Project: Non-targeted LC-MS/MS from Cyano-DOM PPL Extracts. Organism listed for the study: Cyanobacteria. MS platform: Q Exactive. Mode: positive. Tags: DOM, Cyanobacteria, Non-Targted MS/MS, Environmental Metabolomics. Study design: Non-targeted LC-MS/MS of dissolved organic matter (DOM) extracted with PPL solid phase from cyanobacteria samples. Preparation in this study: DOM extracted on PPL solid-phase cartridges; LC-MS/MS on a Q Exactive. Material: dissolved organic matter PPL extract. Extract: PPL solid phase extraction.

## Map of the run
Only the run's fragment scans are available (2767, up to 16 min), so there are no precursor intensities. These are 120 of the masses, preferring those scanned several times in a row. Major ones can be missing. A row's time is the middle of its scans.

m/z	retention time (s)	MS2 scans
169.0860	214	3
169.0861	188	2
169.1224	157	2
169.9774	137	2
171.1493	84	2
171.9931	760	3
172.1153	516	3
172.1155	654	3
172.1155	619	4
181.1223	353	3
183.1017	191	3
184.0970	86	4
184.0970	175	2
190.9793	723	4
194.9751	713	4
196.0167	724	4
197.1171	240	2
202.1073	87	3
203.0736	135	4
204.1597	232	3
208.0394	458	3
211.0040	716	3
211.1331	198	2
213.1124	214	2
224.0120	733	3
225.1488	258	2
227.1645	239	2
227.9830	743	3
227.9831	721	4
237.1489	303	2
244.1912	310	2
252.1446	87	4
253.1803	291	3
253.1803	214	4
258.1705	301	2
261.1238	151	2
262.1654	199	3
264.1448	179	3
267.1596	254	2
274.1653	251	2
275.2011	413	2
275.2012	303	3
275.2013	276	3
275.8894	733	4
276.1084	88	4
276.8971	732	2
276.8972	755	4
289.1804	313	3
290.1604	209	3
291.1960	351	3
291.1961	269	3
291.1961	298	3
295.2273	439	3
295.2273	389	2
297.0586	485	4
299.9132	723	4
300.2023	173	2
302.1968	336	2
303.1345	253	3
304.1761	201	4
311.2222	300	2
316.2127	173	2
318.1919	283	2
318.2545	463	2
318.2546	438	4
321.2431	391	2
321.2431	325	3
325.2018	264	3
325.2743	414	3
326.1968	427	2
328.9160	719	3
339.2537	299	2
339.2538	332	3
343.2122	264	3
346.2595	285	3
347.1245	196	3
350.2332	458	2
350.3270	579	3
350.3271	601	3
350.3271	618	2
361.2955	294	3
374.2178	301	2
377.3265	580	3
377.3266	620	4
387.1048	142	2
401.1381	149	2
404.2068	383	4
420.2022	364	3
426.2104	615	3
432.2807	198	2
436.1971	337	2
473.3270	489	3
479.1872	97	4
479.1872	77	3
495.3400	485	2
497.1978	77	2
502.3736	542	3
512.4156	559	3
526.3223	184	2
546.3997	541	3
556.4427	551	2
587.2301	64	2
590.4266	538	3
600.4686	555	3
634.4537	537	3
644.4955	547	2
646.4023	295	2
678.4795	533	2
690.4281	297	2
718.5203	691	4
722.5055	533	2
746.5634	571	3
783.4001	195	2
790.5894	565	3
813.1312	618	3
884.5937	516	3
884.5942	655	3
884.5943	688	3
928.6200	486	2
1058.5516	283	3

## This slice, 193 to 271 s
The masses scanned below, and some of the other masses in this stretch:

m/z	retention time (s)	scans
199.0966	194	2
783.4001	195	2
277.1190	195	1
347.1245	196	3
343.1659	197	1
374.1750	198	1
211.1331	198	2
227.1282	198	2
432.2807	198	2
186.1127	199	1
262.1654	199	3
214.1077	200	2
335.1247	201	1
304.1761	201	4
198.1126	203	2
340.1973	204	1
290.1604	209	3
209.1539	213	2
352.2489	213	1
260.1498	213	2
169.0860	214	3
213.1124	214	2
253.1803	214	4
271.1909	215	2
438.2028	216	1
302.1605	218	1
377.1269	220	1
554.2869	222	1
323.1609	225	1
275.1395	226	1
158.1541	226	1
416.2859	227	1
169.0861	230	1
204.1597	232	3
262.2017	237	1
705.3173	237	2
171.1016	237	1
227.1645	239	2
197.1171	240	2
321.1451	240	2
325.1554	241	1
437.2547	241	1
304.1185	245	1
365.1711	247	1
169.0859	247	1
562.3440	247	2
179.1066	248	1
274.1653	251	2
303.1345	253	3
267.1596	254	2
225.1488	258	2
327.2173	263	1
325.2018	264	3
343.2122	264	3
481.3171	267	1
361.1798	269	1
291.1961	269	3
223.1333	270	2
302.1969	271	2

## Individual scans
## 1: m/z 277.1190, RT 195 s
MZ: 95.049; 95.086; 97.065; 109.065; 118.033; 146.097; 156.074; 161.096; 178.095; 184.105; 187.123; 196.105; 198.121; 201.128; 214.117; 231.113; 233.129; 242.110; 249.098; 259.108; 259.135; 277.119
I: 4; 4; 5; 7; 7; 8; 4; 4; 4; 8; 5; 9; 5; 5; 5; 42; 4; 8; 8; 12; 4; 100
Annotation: Ion C14H17N2O4+, likely [M+H]+ of C14H16N2O4; structure open.
Annotated peaks:
  277.119 = C14H17N2O4+ (precursor)
  259.108 = C14H15N2O3+ loss of H2O
  249.098 = C13H15NO4+•
  233.129 = C13H17N2O2+ loss of CO2
  231.113 = C13H15N2O2+ loss of CH2O2
  187.123 = C12H15N2+ loss of C2H2O4
  161.096 = C11H13O+ loss of C3H4N2O3
  146.097 = C10H12N+ loss of C4H5NO4
  109.065 = C7H9O+ loss of C7H8N2O3
  97.065 = C6H9O+ loss of C8H8N2O3
  95.086 = C7H11+ loss of C7H6N2O4
  95.049 = C6H7O+ loss of C8H10N2O3

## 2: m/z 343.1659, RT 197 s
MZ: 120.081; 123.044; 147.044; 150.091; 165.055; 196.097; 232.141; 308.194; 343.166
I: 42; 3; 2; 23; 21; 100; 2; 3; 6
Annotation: Ion C19H23N2O4+, likely [M+H]+ of C19H22N2O4; structure open.
Annotated peaks:
  343.166 = C19H23N2O4+ (precursor)
  196.097 = C10H14NO3+ loss of C9H9NO
  165.055 = C9H9O3+ loss of C10H14N2O
  150.091 = C9H12NO+ loss of C10H11NO3
  120.081 = C8H10N+
Chance of each structure for C19H22N2O4 [M+H]+:
  0.13 CN(C(=O)C(N)Cc1ccccc1)C(Cc1ccc(O)cc1)C(=O)O (in silico)
  0.87 something else

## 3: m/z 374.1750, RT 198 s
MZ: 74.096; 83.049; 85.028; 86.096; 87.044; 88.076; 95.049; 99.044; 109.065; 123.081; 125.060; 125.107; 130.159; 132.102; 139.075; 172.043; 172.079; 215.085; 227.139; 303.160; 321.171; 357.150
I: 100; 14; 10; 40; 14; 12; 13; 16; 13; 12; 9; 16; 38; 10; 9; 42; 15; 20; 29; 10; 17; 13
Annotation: Ion formula C16H28N3O5S+; adduct and structure open. Class: Carboxylic acids and derivatives. A better scan would help confirm this.
Annotated peaks:
  357.150 = C16H25N2O5S+ loss of NH3
  227.139 = C11H19N2O3+ loss of C5H9NO2S
  215.085 = C9H15N2O2S+ loss of C7H13NO3
  172.079 = C8H14NOS+
  172.043 = C7H10NO2S+
  139.075 = C8H11O2+
  132.102 = C6H14NO2+
  130.159 = C8H20N+
  125.107 = C7H13N2+
  125.060 = C7H9O2+
  123.081 = C8H11O+
  109.065 = C7H9O+
  99.044 = C5H7O2+
  95.049 = C6H7O+
  88.076 = C4H10NO+
  87.044 = C4H7O2+
  86.096 = C5H12N+
  85.028 = C4H5O2+
  83.049 = C5H7O+
  74.096 = C4H12N+

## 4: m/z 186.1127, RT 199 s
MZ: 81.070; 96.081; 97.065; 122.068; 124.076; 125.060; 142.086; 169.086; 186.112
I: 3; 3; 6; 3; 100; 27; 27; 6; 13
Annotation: Level 3: related to the [M+H-2H2O]+ ion of pantothenic acid, CC(C)(CO)C(O)C(=O)NCCC(=O)O, with +H2 (+2.0157 Da). Ion formula C9H16NO3+. The link is tentative.
Annotated peaks:
  186.112 = C9H16NO3+ (precursor)
  142.086 = C7H12NO2+ loss of C2H4O
  124.076 = C7H10NO+ loss of C2H6O2
  97.065 = C6H9O+ loss of C3H7NO2
  96.081 = C6H10N+ loss of C3H6O3
  81.070 = C6H9+ loss of C3H7NO3

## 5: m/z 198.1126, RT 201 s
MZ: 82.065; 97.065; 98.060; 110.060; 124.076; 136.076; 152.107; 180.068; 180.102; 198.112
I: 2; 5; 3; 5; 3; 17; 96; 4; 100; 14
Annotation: Ion C10H16NO3+, likely [M+H]+ of C10H15NO3; structure open.
Annotated peaks:
  198.112 = C10H16NO3+ (precursor)
  180.102 = C10H14NO2+ loss of H2O
  152.107 = C9H14NO+ loss of CH2O2
  136.076 = C8H10NO+ loss of C2H6O2
  110.060 = C6H8NO+ loss of C4H8O2
  97.065 = C6H9O+ loss of C4H7NO2

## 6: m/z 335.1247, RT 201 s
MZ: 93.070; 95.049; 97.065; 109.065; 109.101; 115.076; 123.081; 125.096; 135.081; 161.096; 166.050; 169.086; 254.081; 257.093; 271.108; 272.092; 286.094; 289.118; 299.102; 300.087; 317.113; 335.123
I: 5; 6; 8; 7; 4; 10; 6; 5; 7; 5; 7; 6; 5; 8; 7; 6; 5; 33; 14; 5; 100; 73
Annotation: Ion C16H19N2O6+, likely [M+H]+ of C16H18N2O6; structure open.
Annotated peaks:
  335.123 = C16H19N2O6+ (precursor)
  317.113 = C16H17N2O5+ loss of H2O
  300.087 = C16H14NO5+ loss of H2O + NH3
  299.102 = C16H15N2O4+ loss of 2 H2O
  289.118 = C15H17N2O4+ loss of CH2O2
  272.092 = C15H14NO4+ loss of CH5NO2
  271.108 = C15H15N2O3+ loss of CH2O2 + H2O
  257.093 = C14H13N2O3+ loss of C2H6O3
  254.081 = C15H12NO3+
  169.086 = C9H13O3+ loss of C7H6N2O3
  166.050 = C8H8NO3+ loss of C8H11NO3
  161.096 = C11H13O+ loss of C5H6N2O5
  135.081 = C9H11O+
  125.096 = C8H13O+
  123.081 = C8H11O+
  115.076 = C6H11O2+
  109.101 = C8H13+
  109.065 = C7H9O+
  97.065 = C6H9O+
  95.049 = C6H7O+
  93.070 = C7H9+

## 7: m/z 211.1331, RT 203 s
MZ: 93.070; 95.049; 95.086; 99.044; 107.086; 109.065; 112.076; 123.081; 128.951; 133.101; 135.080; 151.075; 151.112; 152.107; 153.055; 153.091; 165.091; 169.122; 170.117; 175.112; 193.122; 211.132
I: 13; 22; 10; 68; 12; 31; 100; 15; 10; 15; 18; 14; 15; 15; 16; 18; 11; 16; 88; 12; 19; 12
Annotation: Ion formula C12H19O3+; adduct and structure open.
Annotated peaks:
  211.132 = C12H19O3+ (precursor)
  193.122 = C12H17O2+ loss of H2O
  175.112 = C12H15O+ loss of 2 H2O
  169.122 = C10H17O2+ loss of C2H2O
  165.091 = C10H13O2+ loss of C2H6O
  153.091 = C9H13O2+ loss of C3H6O
  153.055 = C8H9O3+ loss of C4H10
  151.112 = C10H15O+ loss of C2H4O2
  151.075 = C9H11O2+ loss of C3H8O
  135.080 = C9H11O+ loss of C3H8O2
  133.101 = C10H13+ loss of C2H6O3
  123.081 = C8H11O+ loss of C4H8O2
  109.065 = C7H9O+ loss of C5H10O2
  107.086 = C8H11+ loss of C4H8O3
  99.044 = C5H7O2+ loss of C7H12O
  95.086 = C7H11+ loss of C5H8O3
  95.049 = C6H7O+ loss of C6H12O2
  93.070 = C7H9+ loss of C5H10O3

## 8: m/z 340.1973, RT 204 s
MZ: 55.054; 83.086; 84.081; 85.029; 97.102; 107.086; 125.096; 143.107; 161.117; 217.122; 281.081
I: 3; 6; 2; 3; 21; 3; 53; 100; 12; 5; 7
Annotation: Ion C14H30NO8+, likely [M+NH4]+ of C14H26O8; structure open.
Annotated peaks:
  161.117 = C8H17O3+ loss of C6H13NO5
  143.107 = C8H15O2+ loss of C6H15NO6
  125.096 = C8H13O+
  97.102 = C7H13+
  83.086 = C6H11+

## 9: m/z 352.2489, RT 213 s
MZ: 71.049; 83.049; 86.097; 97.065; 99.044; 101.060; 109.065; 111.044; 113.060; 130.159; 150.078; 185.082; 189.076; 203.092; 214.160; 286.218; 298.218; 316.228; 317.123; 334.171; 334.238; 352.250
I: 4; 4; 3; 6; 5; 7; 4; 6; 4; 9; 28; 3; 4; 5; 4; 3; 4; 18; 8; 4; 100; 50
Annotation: Ion C20H34NO4+, likely [M+H]+ of C20H33NO4; structure open.
Annotated peaks:
  352.250 = C20H34NO4+ (precursor)
  334.238 = C20H32NO3+ loss of H2O
  316.228 = C20H30NO2+ loss of 2 H2O
  298.218 = C20H28NO+ loss of 3 H2O
  130.159 = C8H20N+
  111.044 = C6H7O2+
  109.065 = C7H9O+
  101.060 = C5H9O2+
  99.044 = C5H7O2+
  97.065 = C6H9O+
  83.049 = C5H7O+
  71.049 = C4H7O+

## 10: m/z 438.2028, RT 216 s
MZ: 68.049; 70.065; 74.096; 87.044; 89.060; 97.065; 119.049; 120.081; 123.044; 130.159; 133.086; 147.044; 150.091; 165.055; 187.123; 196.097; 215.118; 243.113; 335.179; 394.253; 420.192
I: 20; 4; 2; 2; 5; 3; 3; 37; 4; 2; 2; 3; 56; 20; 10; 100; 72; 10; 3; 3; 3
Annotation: Ion C24H28N3O5+, likely [M+H]+ of C24H27N3O5; structure open.
Annotated peaks:
  243.113 = C14H15N2O2+ loss of C10H13NO3
  215.118 = C13H15N2O+
  196.097 = C10H14NO3+
  187.123 = C12H15N2+
  165.055 = C9H9O3+
  150.091 = C9H12NO+
  120.081 = C8H10N+
  70.065 = C4H8N+
  68.049 = C4H6N+

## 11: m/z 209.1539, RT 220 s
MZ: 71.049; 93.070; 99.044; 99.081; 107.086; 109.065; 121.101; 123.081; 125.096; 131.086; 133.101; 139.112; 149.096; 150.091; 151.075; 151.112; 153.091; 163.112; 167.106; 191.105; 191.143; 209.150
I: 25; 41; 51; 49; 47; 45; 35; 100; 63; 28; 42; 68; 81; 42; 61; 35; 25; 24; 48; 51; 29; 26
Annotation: Ion C13H21O2+, likely [M+H]+ of C13H20O2; structure open.
Annotated peaks:
  191.143 = C13H19O+ loss of H2O
  167.106 = C10H15O2+ loss of C3H6
  163.112 = C11H15O+ loss of C2H6O
  153.091 = C9H13O2+ loss of C4H8
  151.112 = C10H15O+ loss of C3H6O
  151.075 = C9H11O2+ loss of C4H10
  149.096 = C10H13O+ loss of C3H8O
  139.112 = C9H15O+ loss of C4H6O
  133.101 = C10H13+ loss of C3H8O2
  131.086 = C10H11+
  125.096 = C8H13O+ loss of C5H8O
  123.081 = C8H11O+ loss of C5H10O
  121.101 = C9H13+ loss of C4H8O2
  109.065 = C7H9O+ loss of C6H12O
  107.086 = C8H11+ loss of C5H10O2
  99.081 = C6H11O+ loss of C7H10O
  99.044 = C5H7O2+ loss of C8H14
  93.070 = C7H9+ loss of C6H12O2
  71.049 = C4H7O+ loss of C9H14O
Chance of each structure for C13H20O2 [M+H]+:
  0.19 CC(=O)C=CC12OC1(C)CCCC2(C)C
  0.09 3,5,5-trimethyl-4-(3-oxobutyl)cyclohex-2-en-1-one, CC(=O)CCC1C(C)=CC(=O)CC1(C)C
  0.72 something else

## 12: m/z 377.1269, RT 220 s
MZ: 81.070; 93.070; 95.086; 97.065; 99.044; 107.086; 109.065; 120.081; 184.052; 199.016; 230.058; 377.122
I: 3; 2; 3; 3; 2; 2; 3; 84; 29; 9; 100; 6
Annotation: Tentative composition C19H22ClN2O4+.
Annotated peaks:
  230.058 = C10H13ClNO3+ loss of C9H9NO
  199.016 = C9H8ClO3+ loss of C10H14N2O
  184.052 = C9H11ClNO+ loss of C10H11NO3
  120.081 = C8H10N+

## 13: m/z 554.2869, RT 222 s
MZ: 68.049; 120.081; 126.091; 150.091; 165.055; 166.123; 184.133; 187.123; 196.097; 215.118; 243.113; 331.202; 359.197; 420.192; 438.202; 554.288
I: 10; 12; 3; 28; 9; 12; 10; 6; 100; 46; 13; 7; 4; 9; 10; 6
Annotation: Ion C30H40N3O7+, likely [M+H]+ of C30H39N3O7; structure open.
Annotated peaks:
  554.288 = C30H40N3O7+ (precursor)
  438.202 = C24H28N3O5+ loss of C6H12O2
  420.192 = C24H26N3O4+ loss of C6H14O3
  331.202 = C19H27N2O3+
  243.113 = C14H15N2O2+
  215.118 = C13H15N2O+
  196.097 = C10H14NO3+
  187.123 = C12H15N2+
  184.133 = C10H18NO2+
  166.123 = C10H16NO+
  165.055 = C9H9O3+
  150.091 = C9H12NO+
  120.081 = C8H10N+
  68.049 = C4H6N+

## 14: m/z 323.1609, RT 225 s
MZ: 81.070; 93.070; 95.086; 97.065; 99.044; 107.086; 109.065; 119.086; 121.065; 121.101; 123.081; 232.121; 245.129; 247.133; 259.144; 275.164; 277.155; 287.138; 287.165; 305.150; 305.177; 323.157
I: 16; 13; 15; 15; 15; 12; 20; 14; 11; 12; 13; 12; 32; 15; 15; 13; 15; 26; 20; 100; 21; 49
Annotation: Tentative composition C16H23N2O5+.
Annotated peaks:
  323.157 = C16H23N2O5+ (precursor)
  305.150 = C16H21N2O4+ loss of H2O
  287.138 = C16H19N2O3+ loss of 2 H2O
  277.155 = C15H21N2O3+ loss of CH2O2
  259.144 = C15H19N2O2+ loss of CH2O2 + H2O
  247.133 = C15H19O3+ loss of CH4N2O2
  245.129 = C14H17N2O2+ loss of C2H6O3
  232.121 = C13H16N2O2+•
  123.081 = C8H11O+
  121.101 = C9H13+
  121.065 = C8H9O+
  119.086 = C9H11+
  109.065 = C7H9O+
  107.086 = C8H11+
  99.044 = C5H7O2+
  97.065 = C6H9O+
  95.086 = C7H11+
  93.070 = C7H9+
  81.070 = C6H9+

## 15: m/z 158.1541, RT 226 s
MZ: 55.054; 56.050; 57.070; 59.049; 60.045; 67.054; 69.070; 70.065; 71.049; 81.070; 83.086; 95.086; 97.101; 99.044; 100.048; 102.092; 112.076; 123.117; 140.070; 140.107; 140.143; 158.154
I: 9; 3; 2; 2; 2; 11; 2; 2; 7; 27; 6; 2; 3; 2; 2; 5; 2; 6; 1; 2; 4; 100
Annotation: Ion C9H20NO+, likely [M+H]+ of C9H19NO; structure open.
Annotated peaks:
  158.154 = C9H20NO+ (precursor)
  140.143 = C9H18N+ loss of H2O
  123.117 = C9H15+ loss of H2O + NH3
  102.092 = C5H12NO+ loss of C4H8
  97.101 = C7H13+ loss of C2H7NO
  95.086 = C7H11+
  83.086 = C6H11+ loss of C3H9NO
  81.070 = C6H9+
  71.049 = C4H7O+ loss of C5H13N
  70.065 = C4H8N+ loss of C5H12O
  69.070 = C5H9+ loss of C4H11NO
  67.054 = C5H7+
  60.045 = C2H6NO+ loss of C7H14
  59.049 = C3H7O+ loss of C6H13N
  57.070 = C4H9+ loss of C5H11NO
  56.050 = C3H6N+ loss of C6H14O
  55.054 = C4H7+ loss of C5H13NO

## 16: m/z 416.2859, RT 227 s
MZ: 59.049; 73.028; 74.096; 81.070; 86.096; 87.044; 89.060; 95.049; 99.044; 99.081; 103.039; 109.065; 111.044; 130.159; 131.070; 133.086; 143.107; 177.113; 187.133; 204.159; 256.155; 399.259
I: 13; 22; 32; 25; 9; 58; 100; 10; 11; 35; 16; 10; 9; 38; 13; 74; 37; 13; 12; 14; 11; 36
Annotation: Tentative composition C18H42NO9+.
Annotated peaks:
  399.259 = C18H39O9+ loss of NH3
  204.159 = C10H22NO3+
  187.133 = C10H19O3+
  177.113 = C8H17O4+
  143.107 = C8H15O2+
  133.086 = C6H13O3+
  131.070 = C6H11O3+
  111.044 = C6H7O2+
  109.065 = C7H9O+
  103.039 = C4H7O3+
  99.081 = C6H11O+
  99.044 = C5H7O2+
  95.049 = C6H7O+
  89.060 = C4H9O2+
  87.044 = C4H7O2+
  81.070 = C6H9+
  73.028 = C3H5O2+
  59.049 = C3H7O+

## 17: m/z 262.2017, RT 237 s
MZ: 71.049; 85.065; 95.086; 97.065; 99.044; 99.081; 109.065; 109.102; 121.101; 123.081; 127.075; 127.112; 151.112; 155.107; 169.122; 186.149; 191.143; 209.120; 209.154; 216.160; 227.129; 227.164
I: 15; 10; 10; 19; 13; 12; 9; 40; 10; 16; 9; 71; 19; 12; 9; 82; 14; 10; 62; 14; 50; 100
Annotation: Ion formula C13H28NO4+; adduct and structure open.
Annotated peaks:
  227.164 = C13H23O3+ loss of H2O + NH3
  216.160 = C11H22NO3+ loss of C2H6O
  209.154 = C13H21O2+ loss of 2 H2O + NH3
  191.143 = C13H19O+
  186.149 = C10H20NO2+ loss of C3H8O2
  169.122 = C10H17O2+
  151.112 = C10H15O+
  127.112 = C8H15O+ loss of C5H13NO3
  127.075 = C7H11O2+
  123.081 = C8H11O+
  121.101 = C9H13+
  109.102 = C8H13+
  109.065 = C7H9O+
  99.081 = C6H11O+ loss of C7H17NO3
  99.044 = C5H7O2+
  97.065 = C6H9O+
  95.086 = C7H11+
  85.065 = C5H9O+ loss of C8H19NO3
  71.049 = C4H7O+ loss of C9H21NO3

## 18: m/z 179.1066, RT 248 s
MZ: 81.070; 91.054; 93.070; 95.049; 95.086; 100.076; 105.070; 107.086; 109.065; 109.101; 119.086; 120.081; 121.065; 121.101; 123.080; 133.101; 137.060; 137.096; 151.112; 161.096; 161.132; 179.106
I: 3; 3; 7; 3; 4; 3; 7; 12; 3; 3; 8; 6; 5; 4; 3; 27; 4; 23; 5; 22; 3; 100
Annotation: Mass differences fit H2O to 161.096, C2H2O to 137.096, CH2O2 to 133.101, C2H4O2 to 119.086. Fragments with one fitting formula: 133.101 C10H13+, 121.101 C9H13+, 120.081 C8H10N+, 119.086 C9H11+, 109.101 C8H13+, 107.086 C8H11+, 105.070 C8H9+, 95.086 C7H11+, 93.070 C7H9+, 91.054 C7H7+, 81.070 C6H9+. Often a marker: 120.081 (phenylalanine immonium); isomers are possible.

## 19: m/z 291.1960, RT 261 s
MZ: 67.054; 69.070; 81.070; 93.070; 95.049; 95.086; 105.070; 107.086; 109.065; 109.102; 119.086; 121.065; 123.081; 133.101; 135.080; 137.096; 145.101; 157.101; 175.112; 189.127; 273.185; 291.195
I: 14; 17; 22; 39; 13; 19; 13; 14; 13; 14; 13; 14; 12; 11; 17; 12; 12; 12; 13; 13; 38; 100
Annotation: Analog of FA 18:4; mass difference +13.9793, +O -H2. That gives C18H26O3 ([M+H]+). The link is tentative.
Annotated peaks:
  291.195 = C18H27O3+ (precursor)
  273.185 = C18H25O2+ loss of H2O
  189.127 = C13H17O+ loss of C5H10O2
  175.112 = C12H15O+ loss of C6H12O2
  157.101 = C12H13+ loss of C6H14O3
  145.101 = C11H13+ loss of C7H14O3
  137.096 = C9H13O+ loss of C9H14O2
  135.080 = C9H11O+ loss of C9H16O2
  133.101 = C10H13+ loss of C8H14O3
  123.081 = C8H11O+ loss of C10H16O2
  121.065 = C8H9O+ loss of C10H18O2
  119.086 = C9H11+ loss of C9H16O3
  109.102 = C8H13+ loss of C10H14O3
  109.065 = C7H9O+ loss of C11H18O2
  107.086 = C8H11+ loss of C10H16O3
  105.070 = C8H9+ loss of C10H18O3
  95.086 = C7H11+ loss of C11H16O3
  95.049 = C6H7O+ loss of C12H20O2
  93.070 = C7H9+ loss of C11H18O3
  81.070 = C6H9+
  69.070 = C5H9+
  67.054 = C5H7+

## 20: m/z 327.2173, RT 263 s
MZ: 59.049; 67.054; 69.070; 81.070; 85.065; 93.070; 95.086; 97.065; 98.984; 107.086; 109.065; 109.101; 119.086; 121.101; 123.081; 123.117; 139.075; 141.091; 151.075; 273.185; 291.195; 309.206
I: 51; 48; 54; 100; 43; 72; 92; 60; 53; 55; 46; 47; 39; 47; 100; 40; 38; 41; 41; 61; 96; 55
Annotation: Ion formula C18H31O5+; adduct and structure open.
Annotated peaks:
  309.206 = C18H29O4+ loss of H2O
  291.195 = C18H27O3+ loss of 2 H2O
  273.185 = C18H25O2+ loss of 3 H2O
  151.075 = C9H11O2+ loss of C9H20O3
  141.091 = C8H13O2+ loss of C10H18O3
  139.075 = C8H11O2+ loss of C10H20O3
  123.117 = C9H15+
  123.081 = C8H11O+
  121.101 = C9H13+
  119.086 = C9H11+
  109.101 = C8H13+
  109.065 = C7H9O+
  107.086 = C8H11+
  97.065 = C6H9O+
  95.086 = C7H11+
  93.070 = C7H9+
  85.065 = C5H9O+
  81.070 = C6H9+
  69.070 = C5H9+
  67.054 = C5H7+
  59.049 = C3H7O+

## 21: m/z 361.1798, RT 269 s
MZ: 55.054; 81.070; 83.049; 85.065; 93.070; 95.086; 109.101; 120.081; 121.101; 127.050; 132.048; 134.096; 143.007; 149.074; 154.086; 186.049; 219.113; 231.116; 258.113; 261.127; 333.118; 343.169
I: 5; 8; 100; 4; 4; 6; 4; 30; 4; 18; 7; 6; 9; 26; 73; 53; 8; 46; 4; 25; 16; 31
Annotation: Ion C16H29N2O5S+, likely [M+H]+ of C16H28N2O5S; structure open.
Annotated peaks:
  343.169 = C16H27N2O4S+ loss of H2O
  261.127 = C11H21N2O3S+ loss of C5H8O2
  231.116 = C10H19N2O2S+ loss of C6H10O3
  186.049 = C12H10S+•
  154.086 = C8H12NO2+
  149.074 = C5H13N2OS+
  134.096 = C9H12N+
  132.048 = C5H10NOS+
  127.050 = C5H7N2O2+
  121.101 = C9H13+
  120.081 = C8H10N+
  109.101 = C8H13+
  95.086 = C7H11+
  93.070 = C7H9+
  85.065 = C5H9O+
  83.049 = C5H7O+
  81.070 = C6H9+
  55.054 = C4H7+
Chance of each structure for C16H28N2O5S [M+H]+:
  0.10 CC(C)=CC(=O)SCCNC(=O)CCNC(=O)C(O)C(C)(C)CO
  0.90 something else

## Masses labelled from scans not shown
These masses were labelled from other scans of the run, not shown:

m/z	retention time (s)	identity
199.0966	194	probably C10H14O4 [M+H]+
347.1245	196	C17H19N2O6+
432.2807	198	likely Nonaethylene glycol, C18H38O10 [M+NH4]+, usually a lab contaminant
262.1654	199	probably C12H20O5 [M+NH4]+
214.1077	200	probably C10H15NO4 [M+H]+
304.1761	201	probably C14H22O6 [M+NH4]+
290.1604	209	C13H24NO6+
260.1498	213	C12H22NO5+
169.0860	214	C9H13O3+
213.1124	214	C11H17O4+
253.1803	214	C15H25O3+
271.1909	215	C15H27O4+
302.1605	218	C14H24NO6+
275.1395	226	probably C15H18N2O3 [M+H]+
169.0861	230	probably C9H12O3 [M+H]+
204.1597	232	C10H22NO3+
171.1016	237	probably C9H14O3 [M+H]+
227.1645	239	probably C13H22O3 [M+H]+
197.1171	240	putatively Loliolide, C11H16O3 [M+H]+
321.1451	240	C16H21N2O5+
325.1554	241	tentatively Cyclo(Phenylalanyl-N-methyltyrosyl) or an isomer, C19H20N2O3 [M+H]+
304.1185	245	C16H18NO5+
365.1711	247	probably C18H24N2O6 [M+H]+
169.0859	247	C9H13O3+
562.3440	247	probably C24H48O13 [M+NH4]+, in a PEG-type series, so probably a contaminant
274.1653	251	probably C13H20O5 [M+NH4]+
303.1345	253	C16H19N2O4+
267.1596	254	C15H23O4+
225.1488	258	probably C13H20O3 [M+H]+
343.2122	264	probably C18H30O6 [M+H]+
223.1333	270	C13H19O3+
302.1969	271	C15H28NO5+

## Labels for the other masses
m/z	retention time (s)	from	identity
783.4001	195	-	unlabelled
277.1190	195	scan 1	probably C14H16N2O4 [M+H]+
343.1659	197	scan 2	probably C19H22N2O4 [M+H]+
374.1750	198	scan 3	probably C16H28N3O5S+
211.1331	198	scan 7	C12H19O3+
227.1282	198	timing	probably [M+H-H2O]+ of the molecule that gives 262.1654 (C12H20O5)
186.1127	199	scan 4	C9H16NO3+
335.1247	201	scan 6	probably C16H18N2O6 [M+H]+
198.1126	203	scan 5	probably C10H15NO3 [M+H]+
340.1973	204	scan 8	probably C14H26O8 [M+NH4]+
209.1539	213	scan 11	probably C13H20O2 [M+H]+
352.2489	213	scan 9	probably C20H33NO4 [M+H]+
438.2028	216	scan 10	probably C24H27N3O5 [M+H]+
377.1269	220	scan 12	tentatively C19H22ClN2O4+
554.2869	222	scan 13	probably C30H39N3O7 [M+H]+
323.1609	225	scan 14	tentatively C16H23N2O5+
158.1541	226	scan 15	probably C9H19NO [M+H]+
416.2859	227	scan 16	tentatively C18H42NO9+, in a PEG-type series, so probably a contaminant
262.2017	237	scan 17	C13H28NO4+
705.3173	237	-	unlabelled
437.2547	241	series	likely a PEG-type polymer or detergent, one of a series with steps of C2H4O
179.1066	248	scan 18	unlabelled
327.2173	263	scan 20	C18H31O5+
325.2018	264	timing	probably [M+H-H2O]+ of the molecule that gives 343.2122 (C18H30O6)
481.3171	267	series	likely a PEG-type polymer or detergent, one of a series with steps of C2H4O
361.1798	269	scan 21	probably C16H28N2O5S [M+H]+
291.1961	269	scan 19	probably C18H26O3 [M+H]+

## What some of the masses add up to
- At 199 s, 2 masses probably come from one molecule, C12H20O5: 262.1654 [M+NH4]+ and 227.1282 [M+H-H2O]+.
- At 264 s, 2 masses probably come from one molecule, C18H30O6: 343.2122 [M+H]+ and 325.2018 [M+H-H2O]+.